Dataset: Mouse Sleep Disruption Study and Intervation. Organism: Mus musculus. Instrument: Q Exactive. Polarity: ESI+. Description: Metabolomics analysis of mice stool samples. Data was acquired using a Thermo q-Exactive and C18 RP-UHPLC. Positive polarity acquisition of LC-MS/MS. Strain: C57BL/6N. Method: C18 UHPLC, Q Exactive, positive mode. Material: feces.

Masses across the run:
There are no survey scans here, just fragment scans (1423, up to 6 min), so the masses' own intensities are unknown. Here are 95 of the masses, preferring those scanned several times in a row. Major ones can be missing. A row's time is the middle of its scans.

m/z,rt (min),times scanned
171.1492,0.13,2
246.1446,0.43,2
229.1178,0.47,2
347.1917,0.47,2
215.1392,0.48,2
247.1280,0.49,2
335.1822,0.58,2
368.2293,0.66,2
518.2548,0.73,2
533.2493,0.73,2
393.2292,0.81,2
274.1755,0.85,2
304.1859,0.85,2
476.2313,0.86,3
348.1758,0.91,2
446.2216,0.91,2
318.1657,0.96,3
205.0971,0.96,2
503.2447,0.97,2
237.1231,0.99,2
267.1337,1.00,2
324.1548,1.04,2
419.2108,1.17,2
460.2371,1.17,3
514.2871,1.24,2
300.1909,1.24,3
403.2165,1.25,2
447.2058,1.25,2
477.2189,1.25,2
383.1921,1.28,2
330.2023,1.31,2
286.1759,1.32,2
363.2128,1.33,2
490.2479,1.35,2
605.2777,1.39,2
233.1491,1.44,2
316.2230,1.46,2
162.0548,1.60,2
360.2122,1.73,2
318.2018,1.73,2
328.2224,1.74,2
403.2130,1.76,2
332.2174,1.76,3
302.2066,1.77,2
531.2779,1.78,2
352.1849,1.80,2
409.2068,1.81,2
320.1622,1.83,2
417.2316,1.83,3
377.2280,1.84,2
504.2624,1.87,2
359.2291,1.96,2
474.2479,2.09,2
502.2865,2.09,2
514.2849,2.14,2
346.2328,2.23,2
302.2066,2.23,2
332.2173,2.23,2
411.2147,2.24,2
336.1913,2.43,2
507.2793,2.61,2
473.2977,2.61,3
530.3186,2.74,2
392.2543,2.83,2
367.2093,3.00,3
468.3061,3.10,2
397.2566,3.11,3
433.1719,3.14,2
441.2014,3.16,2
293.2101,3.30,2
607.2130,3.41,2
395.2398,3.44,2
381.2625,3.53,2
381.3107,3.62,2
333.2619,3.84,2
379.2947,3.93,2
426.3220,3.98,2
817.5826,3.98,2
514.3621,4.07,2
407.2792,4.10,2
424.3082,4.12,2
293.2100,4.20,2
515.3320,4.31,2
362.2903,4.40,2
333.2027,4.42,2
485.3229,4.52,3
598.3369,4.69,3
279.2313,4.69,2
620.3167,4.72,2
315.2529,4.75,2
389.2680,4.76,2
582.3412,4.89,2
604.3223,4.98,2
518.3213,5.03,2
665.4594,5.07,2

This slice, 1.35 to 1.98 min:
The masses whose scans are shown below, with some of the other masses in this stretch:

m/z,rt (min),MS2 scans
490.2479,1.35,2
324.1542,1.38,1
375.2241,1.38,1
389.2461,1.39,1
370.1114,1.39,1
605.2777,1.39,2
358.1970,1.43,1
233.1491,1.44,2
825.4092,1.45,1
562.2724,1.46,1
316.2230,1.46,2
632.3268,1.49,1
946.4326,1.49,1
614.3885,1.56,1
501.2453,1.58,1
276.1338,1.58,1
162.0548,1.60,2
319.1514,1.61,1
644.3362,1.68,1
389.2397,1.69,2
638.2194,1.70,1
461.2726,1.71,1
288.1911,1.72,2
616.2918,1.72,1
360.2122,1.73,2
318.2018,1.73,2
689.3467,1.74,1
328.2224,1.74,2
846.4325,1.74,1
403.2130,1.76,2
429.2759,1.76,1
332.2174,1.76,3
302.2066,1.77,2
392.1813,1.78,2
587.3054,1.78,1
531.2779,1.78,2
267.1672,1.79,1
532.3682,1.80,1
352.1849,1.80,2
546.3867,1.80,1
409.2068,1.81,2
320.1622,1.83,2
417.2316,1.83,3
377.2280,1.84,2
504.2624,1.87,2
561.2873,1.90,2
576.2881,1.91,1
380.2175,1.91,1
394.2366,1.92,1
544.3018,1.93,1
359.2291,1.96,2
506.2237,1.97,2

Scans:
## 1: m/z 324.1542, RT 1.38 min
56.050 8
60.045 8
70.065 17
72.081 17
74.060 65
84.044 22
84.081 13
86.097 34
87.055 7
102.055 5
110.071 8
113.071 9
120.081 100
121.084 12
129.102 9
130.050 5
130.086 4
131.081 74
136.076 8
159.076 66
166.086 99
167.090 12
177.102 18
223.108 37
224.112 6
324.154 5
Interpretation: Likely Thr-Gly-Phe, CC(O)C(N)C(=O)NCC(=O)NC(Cc1ccccc1)C(=O)O or a close isomer (C15H21N3O5, [M+H]+). Likely class: Polypeptides.
Peak formulas, by exact mass: 56.050 C3H6N+; 60.045 C2H6NO+; 70.065 C4H8N+; 72.081 C4H10N+; 74.060 C3H8NO+; 84.044 C4H6NO+; 84.081 C5H10N+; 86.097 C5H12N+; 87.055 C3H7N2O+; 102.055 C4H8NO2+; 110.071 C5H8N3+; 113.071 C5H9N2O+; 130.050 C5H8NO3+; 130.086 C6H12NO2+; 131.081 C5H11N2O2+; 136.076 C8H10NO+; 159.076 C6H11N2O3+; 166.086 C9H12NO2+; 177.102 C10H13N2O+; 223.108 C11H15N2O3+; 324.154 C15H22N3O5+ precursor

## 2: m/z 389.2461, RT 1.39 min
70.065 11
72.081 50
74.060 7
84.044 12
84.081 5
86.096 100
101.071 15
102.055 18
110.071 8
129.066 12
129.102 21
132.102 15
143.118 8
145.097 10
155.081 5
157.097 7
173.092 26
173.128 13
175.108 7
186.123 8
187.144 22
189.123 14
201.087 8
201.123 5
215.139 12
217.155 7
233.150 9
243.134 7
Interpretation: By mass alone: 145.097 C6H13N2O2+, 129.066 C5H9N2O2+, 102.055 C4H8NO2+, 101.071 C4H9N2O+, 86.096 C5H12N+, 84.081 C5H10N+, 84.044 C4H6NO+, 74.060 C3H8NO+, 72.081 C4H10N+, 70.065 C4H8N+. Commonly read as 86.096 (leucine or isoleucine immonium), though other structures fit. Tentative formulas, best first: C19H37N2O4S+ 0.32. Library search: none.

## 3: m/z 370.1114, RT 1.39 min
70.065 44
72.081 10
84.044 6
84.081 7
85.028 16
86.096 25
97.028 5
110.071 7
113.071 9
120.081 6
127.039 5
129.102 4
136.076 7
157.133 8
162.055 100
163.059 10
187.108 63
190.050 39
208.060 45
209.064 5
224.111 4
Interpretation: Ion C16H20NO9+, likely [M+H]+ of C16H19NO9; structure open. A better scan would help confirm this.
Possible structures for C16H19NO9 [M+H]+ (probability): 7-hydroxy-2-oxindole-3-acetic acid beta-glucoside, O=C(O)CC1C(=O)Nc2c(OC3OC(CO)C(O)C(O)C3O)cccc21: 0.12; other: 0.88
Peak formulas, by exact mass: 70.065 C4H8N+; 72.081 C4H10N+; 84.044 C4H6NO+; 84.081 C5H10N+; 85.028 C4H5O2+; 86.096 C5H12N+; 97.028 C5H5O2+; 127.039 C6H7O3+; 136.076 C8H10NO+; 162.055 C9H8NO2+; 190.050 C10H8NO3+; 208.060 C10H10NO4+

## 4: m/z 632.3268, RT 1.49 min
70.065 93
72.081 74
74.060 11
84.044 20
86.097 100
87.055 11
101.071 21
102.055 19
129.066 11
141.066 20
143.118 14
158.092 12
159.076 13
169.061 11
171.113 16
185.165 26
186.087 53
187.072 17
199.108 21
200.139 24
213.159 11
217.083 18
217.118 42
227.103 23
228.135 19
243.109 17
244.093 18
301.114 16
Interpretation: By mass alone: 159.076 C6H11N2O3+, 102.055 C4H8NO2+, 101.071 C4H9N2O+, 87.055 C3H7N2O+, 86.097 C5H12N+, 84.044 C4H6NO+, 74.060 C3H8NO+, 72.081 C4H10N+, 70.065 C4H8N+. Commonly read as 86.097 (leucine or isoleucine immonium), 84.044 (glutamate or glutamine fragment), 70.065 (proline immonium), though other structures fit. No confident formula. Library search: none.

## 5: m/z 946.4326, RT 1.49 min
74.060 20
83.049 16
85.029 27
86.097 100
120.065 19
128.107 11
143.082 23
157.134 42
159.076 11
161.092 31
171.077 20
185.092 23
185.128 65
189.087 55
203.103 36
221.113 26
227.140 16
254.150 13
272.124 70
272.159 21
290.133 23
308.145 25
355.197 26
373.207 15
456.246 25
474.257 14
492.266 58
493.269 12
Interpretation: By mass alone: 159.076 C6H11N2O3+, 120.065 C4H10NO3+, 86.097 C5H12N+, 85.029 C4H5O2+, 74.060 C3H8NO+. Commonly read as 86.097 (leucine or isoleucine immonium), though other structures fit. No confident formula. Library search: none.

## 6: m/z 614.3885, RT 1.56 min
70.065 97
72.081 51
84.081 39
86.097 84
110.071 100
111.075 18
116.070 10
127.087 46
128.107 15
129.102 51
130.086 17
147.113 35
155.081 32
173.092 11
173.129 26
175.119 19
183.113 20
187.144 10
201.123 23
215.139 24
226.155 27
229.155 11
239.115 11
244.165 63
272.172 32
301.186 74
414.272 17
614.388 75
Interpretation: Ion C28H52N7O8+, likely [M+H]+ of C28H51N7O8; structure open. Likely class: Polypeptides. A better scan would help confirm this.
Possible structures for C28H51N7O8 [M+H]+ (probability): CC(C)CC(NC(=O)C(NC(=O)C(N)C(C)C)C(C)O)C(=O)NCC(=O)N1CCCC1C(=O)NC(CCCCN)C(=O)O (in silico): 0.12; other: 0.88
Peak formulas, by exact mass: 70.065 C4H8N+; 72.081 C4H10N+; 84.081 C5H10N+; 86.097 C5H12N+; 110.071 C5H8N3+; 116.070 C5H10NO2+; 127.087 C6H11N2O+; 128.107 C7H14NO+; 130.086 C6H12NO2+; 147.113 C6H15N2O2+; 155.081 C7H11N2O2+; 173.092 C7H13N2O3+; 173.129 C8H17N2O2+; 175.119 C6H15N4O2+; 183.113 C9H15N2O2+; 187.144 C9H19N2O2+; 201.123 C9H17N2O3+; 215.139 C10H19N2O3+; 226.155 C11H20N3O2+; 229.155 C11H21N2O3+; 239.115 C10H15N4O3+; 244.165 C11H22N3O3+; 272.172 C11H22N5O3+; 301.186 C13H25N4O4+; 414.272 C19H36N5O5+; 614.388 C28H52N7O8+ precursor

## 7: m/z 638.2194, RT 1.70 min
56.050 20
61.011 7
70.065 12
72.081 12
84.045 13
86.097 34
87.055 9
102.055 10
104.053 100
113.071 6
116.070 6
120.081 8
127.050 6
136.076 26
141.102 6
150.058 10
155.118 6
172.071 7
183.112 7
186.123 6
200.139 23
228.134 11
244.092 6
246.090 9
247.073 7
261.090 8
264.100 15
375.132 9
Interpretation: By mass alone: 127.050 C5H7N2O2+, 116.070 C5H10NO2+, 113.071 C5H9N2O+, 102.055 C4H8NO2+, 87.055 C3H7N2O+, 86.097 C5H12N+, 84.045 C4H6NO+, 72.081 C4H10N+, 70.065 C4H8N+, 56.050 C3H6N+. No confident formula. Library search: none.

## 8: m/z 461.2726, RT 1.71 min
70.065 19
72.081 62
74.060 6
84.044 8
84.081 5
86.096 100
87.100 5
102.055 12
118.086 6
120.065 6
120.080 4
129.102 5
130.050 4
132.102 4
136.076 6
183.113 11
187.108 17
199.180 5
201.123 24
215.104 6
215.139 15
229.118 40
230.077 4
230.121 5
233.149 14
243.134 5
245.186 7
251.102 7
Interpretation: By mass alone: 118.086 C5H12NO2+, 102.055 C4H8NO2+, 86.096 C5H12N+, 84.044 C4H6NO+, 74.060 C3H8NO+, 72.081 C4H10N+, 70.065 C4H8N+. Commonly read as 86.096 (leucine or isoleucine immonium), 70.065 (proline immonium), though other structures fit. No confident formula. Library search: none.

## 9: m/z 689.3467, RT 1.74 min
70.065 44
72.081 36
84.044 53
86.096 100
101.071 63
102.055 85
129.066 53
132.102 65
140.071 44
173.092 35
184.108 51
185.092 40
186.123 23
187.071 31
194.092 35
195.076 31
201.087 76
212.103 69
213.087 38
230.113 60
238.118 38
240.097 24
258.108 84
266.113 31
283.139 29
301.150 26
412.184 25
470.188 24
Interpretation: Best ion formula, uncertain: C28H49N8O12+.
Peak formulas, by exact mass: 70.065 C4H8N+; 72.081 C4H10N+; 84.044 C4H6NO+; 86.096 C5H12N+; 101.071 C4H9N2O+; 102.055 C4H8NO2+; 129.066 C5H9N2O2+; 132.102 C6H14NO2+; 140.071 C7H10NO2+; 173.092 C7H13N2O3+; 184.108 C8H14N3O2+; 185.092 C8H13N2O3+; 186.123 C8H16N3O2+; 194.092 C9H12N3O2+; 195.076 C9H11N2O3+; 201.087 C8H13N2O4+; 212.103 C9H14N3O3+; 238.118 C11H16N3O3+; 240.097 C10H14N3O4+; 266.113 C12H16N3O4+; 470.188 C19H28N5O9+

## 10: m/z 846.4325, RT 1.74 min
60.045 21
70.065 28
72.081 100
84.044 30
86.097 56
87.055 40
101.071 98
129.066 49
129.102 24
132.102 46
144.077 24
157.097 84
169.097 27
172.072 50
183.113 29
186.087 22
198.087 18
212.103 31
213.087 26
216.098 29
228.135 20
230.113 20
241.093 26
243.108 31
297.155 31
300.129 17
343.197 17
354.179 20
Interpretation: By mass alone: 129.066 C5H9N2O2+, 101.071 C4H9N2O+, 87.055 C3H7N2O+, 86.097 C5H12N+, 84.044 C4H6NO+, 72.081 C4H10N+, 70.065 C4H8N+, 60.045 C2H6NO+. Commonly read as 86.097 (leucine or isoleucine immonium), 84.044 (glutamate or glutamine fragment), 70.065 (proline immonium), though other structures fit. No confident formula. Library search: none.

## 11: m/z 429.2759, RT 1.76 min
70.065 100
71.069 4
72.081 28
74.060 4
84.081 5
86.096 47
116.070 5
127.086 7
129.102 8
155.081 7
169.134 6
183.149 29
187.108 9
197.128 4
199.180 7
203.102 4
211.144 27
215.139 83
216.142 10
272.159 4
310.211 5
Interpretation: The ion at 215.139 would be the monomer if this is a proton-bound dimer. By mass alone: 86.096 C5H12N+, 72.081 C4H10N+, 70.065 C4H8N+. Commonly read as 86.096 (leucine or isoleucine immonium), 70.065 (proline immonium), though other structures fit. No confident formula. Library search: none.

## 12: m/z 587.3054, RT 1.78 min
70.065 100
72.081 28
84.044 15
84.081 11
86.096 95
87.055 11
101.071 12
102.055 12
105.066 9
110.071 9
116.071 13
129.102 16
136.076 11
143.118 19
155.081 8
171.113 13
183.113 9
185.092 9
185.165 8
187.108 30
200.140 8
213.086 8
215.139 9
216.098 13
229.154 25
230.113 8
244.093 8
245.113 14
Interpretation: By mass alone: 116.071 C5H10NO2+, 105.066 C3H9N2O2+, 102.055 C4H8NO2+, 101.071 C4H9N2O+, 87.055 C3H7N2O+, 86.096 C5H12N+, 84.081 C5H10N+, 84.044 C4H6NO+, 72.081 C4H10N+, 70.065 C4H8N+. Commonly read as 86.096 (leucine or isoleucine immonium), 84.044 (glutamate or glutamine fragment), 70.065 (proline immonium), though other structures fit. No confident formula. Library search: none.

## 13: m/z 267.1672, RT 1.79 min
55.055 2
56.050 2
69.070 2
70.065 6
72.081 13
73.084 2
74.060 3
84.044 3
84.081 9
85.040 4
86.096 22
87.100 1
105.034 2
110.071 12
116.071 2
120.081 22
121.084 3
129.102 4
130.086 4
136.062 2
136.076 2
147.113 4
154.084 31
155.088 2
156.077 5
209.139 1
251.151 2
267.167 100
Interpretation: Ion C12H24N2NaO3+, likely [M+Na]+ of C12H24N2O3; structure open. Likely class: Carboxylic acids and derivatives.
Possible structures for C12H24N2O3 [M+Na]+ (probability): Isoleucylisoleucine, CCC(C)C(N)C(=O)NC(C(=O)O)C(C)CC: 0.06; H-Ile-Leu-OH, CCC(C)C(N)C(=O)NC(CC(C)C)C(=O)O: 0.04; Leucylleucine, CC(C)CC(N)C(=O)NC(CC(C)C)C(=O)O: 0.04; other: 0.86
Peak formulas, by exact mass: 55.055 C4H7+; 56.050 C3H6N+; 69.070 C5H9+; 70.065 C4H8N+; 72.081 C4H10N+; 74.060 C3H8NO+; 84.044 C4H6NO+; 84.081 C5H10N+; 85.040 C3H5N2O+; 86.096 C5H12N+; 105.034 C7H5O+; 116.071 C5H10NO2+; 130.086 C6H12NO2+; 136.076 C8H10NO+; 147.113 C6H15N2O2+; 154.084 C6H13NNaO2+; 267.167 C12H24N2NaO3+ precursor

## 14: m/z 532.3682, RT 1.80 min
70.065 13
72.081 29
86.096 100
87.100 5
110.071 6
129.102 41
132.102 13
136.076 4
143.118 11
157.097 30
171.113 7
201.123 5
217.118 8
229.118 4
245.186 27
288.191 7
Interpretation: By mass alone: 86.096 C5H12N+, 72.081 C4H10N+, 70.065 C4H8N+. Commonly read as 86.096 (leucine or isoleucine immonium), though other structures fit. No confident formula. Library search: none.

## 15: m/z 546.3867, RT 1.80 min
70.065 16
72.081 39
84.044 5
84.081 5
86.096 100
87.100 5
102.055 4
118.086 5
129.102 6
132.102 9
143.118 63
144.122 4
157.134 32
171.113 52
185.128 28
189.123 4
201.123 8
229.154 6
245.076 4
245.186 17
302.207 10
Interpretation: By mass alone: 86.096 C5H12N+, 84.081 C5H10N+, 72.081 C4H10N+, 70.065 C4H8N+. Commonly read as 86.096 (leucine or isoleucine immonium), 70.065 (proline immonium), though other structures fit. No confident formula. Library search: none.

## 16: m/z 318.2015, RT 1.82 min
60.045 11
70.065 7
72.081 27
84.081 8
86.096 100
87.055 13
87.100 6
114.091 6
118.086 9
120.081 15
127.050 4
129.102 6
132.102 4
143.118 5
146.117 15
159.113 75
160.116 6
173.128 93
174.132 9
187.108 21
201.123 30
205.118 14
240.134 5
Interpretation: Ion C14H28N3O5+, likely [M+H]+ of C14H27N3O5; structure open. Likely class: Carboxylic acids and derivatives.
Possible structures for C14H27N3O5 [M+H]+ (probability): Ser-Val-Ile, CCC(C)C(NC(=O)C(NC(=O)C(N)CO)C(C)C)C(=O)O: 0.20; Ser-Val-Leu, CC(C)CC(NC(=O)C(NC(=O)C(N)CO)C(C)C)C(=O)O: 0.15; Ser-Leu-Val, CC(C)CC(NC(=O)C(N)CO)C(=O)NC(C(=O)O)C(C)C: 0.07; other: 0.58
Peak formulas, by exact mass: 60.045 C2H6NO+; 70.065 C4H8N+; 72.081 C4H10N+; 84.081 C5H10N+; 86.096 C5H12N+; 87.055 C3H7N2O+; 114.091 C6H12NO+; 118.086 C5H12NO2+; 127.050 C5H7N2O2+; 132.102 C6H14NO2+; 143.118 C7H15N2O+; 146.117 C7H16NO2+; 159.113 C7H15N2O2+; 173.128 C8H17N2O2+; 187.108 C8H15N2O3+; 201.123 C9H17N2O3+; 205.118 C8H17N2O4+; 240.134 C11H18N3O3+

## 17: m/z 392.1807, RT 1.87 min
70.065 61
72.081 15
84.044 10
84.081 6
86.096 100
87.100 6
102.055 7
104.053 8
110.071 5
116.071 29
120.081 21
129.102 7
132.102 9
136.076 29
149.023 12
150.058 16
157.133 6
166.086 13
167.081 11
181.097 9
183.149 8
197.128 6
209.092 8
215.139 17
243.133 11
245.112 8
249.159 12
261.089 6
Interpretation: By mass alone: 116.071 C5H10NO2+, 102.055 C4H8NO2+, 86.096 C5H12N+, 84.081 C5H10N+, 84.044 C4H6NO+, 72.081 C4H10N+, 70.065 C4H8N+. Commonly read as 86.096 (leucine or isoleucine immonium), 70.065 (proline immonium), though other structures fit. Tentative formulas, best first: C19H26N3O6+ 0.29. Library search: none.

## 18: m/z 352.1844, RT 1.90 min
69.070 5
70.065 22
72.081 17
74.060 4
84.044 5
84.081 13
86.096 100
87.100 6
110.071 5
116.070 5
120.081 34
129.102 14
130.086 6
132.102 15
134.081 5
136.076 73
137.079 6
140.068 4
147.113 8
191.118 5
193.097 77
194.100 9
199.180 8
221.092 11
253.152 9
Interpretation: [M+H]+ of C17H25N3O5; a weak lead is Gly-Tyr-Ile, CCC(C)C(NC(=O)C(Cc1ccc(O)cc1)NC(=O)CN)C(=O)O or something close to it.
Possible structures for C17H25N3O5 [M+H]+ (probability): Gly-Tyr-Ile, CCC(C)C(NC(=O)C(Cc1ccc(O)cc1)NC(=O)CN)C(=O)O: 0.08; Gly-Tyr-Leu, CC(C)CC(NC(=O)C(Cc1ccc(O)cc1)NC(=O)CN)C(=O)O: 0.05; Gly-Leu-Tyr, CC(C)CC(NC(=O)CN)C(=O)NC(Cc1ccc(O)cc1)C(=O)O: 0.04; other: 0.83
Peak formulas, by exact mass: 69.070 C5H9+; 70.065 C4H8N+; 72.081 C4H10N+; 74.060 C3H8NO+; 84.044 C4H6NO+; 84.081 C5H10N+; 86.096 C5H12N+; 110.071 C5H8N3+; 116.070 C5H10NO2+; 130.086 C6H12NO2+; 132.102 C6H14NO2+; 134.081 C5H12NO3+; 136.076 C8H10NO+; 147.113 C6H15N2O2+; 191.118 C11H15N2O+; 193.097 C10H13N2O2+; 199.180 C11H23N2O+; 221.092 C11H13N2O3+

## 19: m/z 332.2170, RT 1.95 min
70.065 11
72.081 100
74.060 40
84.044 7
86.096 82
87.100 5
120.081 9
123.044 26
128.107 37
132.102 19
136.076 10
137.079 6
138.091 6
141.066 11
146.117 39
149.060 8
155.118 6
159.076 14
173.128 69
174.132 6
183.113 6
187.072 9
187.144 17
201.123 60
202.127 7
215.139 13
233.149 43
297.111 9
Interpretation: Ion C15H30N3O5+, likely [M+H]+ of C15H29N3O5; structure open.
Possible structures for C15H29N3O5 [M+H]+ (probability): Leu-Thr-Val, CC(C)CC(N)C(=O)NC(C(=O)NC(C(=O)O)C(C)C)C(C)O: 0.07; Val-Thr-Leu, CC(C)CC(NC(=O)C(NC(=O)C(N)C(C)C)C(C)O)C(=O)O: 0.07; other: 0.86
Peak formulas, by exact mass: 70.065 C4H8N+; 72.081 C4H10N+; 74.060 C3H8NO+; 84.044 C4H6NO+; 86.096 C5H12N+; 123.044 C7H7O2+; 128.107 C7H14NO+; 132.102 C6H14NO2+; 136.076 C8H10NO+; 138.091 C8H12NO+; 141.066 C6H9N2O2+; 146.117 C7H16NO2+; 149.060 C9H9O2+; 155.118 C8H15N2O+; 159.076 C6H11N2O3+; 173.128 C8H17N2O2+; 183.113 C9H15N2O2+; 187.072 C7H11N2O4+; 187.144 C9H19N2O2+; 201.123 C9H17N2O3+; 215.139 C10H19N2O3+; 233.149 C10H21N2O4+ (loss of C5H9NO)

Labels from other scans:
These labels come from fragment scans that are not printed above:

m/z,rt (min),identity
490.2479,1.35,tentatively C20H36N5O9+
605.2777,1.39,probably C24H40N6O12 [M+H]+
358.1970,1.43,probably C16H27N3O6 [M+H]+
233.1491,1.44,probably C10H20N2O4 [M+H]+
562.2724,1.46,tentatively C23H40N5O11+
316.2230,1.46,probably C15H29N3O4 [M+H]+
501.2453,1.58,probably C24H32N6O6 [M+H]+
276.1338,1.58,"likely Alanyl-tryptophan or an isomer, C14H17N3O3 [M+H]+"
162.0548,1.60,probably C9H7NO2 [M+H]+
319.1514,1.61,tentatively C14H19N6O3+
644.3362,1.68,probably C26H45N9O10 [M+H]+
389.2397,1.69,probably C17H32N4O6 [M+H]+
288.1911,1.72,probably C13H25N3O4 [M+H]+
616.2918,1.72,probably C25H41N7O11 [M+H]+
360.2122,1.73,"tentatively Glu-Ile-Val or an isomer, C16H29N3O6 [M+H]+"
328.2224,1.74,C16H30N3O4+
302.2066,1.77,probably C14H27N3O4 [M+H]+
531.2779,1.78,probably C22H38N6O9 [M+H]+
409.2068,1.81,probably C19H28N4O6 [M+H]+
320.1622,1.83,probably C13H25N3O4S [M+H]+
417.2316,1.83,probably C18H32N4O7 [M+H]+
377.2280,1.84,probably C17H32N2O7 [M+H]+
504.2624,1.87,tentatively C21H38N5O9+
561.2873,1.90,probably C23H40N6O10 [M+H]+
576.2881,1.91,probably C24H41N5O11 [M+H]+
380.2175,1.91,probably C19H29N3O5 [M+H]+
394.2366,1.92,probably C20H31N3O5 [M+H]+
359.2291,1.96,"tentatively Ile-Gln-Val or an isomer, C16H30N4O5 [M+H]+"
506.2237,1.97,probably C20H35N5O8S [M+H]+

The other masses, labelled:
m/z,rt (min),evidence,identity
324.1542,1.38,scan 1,"likely Thr-Gly-Phe or an isomer, C15H21N3O5 [M+H]+"
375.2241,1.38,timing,probably [M+NH4]+ of the molecule that gives 358.1970 (C16H27N3O6)
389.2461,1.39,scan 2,unknown
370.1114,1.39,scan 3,probably C16H19NO9 [M+H]+
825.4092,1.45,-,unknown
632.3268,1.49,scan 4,unknown
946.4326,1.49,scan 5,unknown
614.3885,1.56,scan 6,probably C28H51N7O8 [M+H]+
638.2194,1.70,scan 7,unknown
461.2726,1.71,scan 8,unknown
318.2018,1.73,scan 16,probably C14H27N3O5 [M+H]+
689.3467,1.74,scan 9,tentatively C28H49N8O12+
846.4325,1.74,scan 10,unknown
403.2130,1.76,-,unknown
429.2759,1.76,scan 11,unknown
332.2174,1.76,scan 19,probably C15H29N3O5 [M+H]+
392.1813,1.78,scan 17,unknown
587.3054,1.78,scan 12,unknown
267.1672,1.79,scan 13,probably C12H24N2O3 [M+Na]+
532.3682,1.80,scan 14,unknown
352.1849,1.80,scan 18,"tentatively Gly-Tyr-Ile or an isomer, C17H25N3O5 [M+H]+"
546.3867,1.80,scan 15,unknown
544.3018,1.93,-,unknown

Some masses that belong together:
- At 1.43 min, 2 masses probably come from one molecule, C16H27N3O6: 358.1970 [M+H]+ and 375.2241 [M+NH4]+.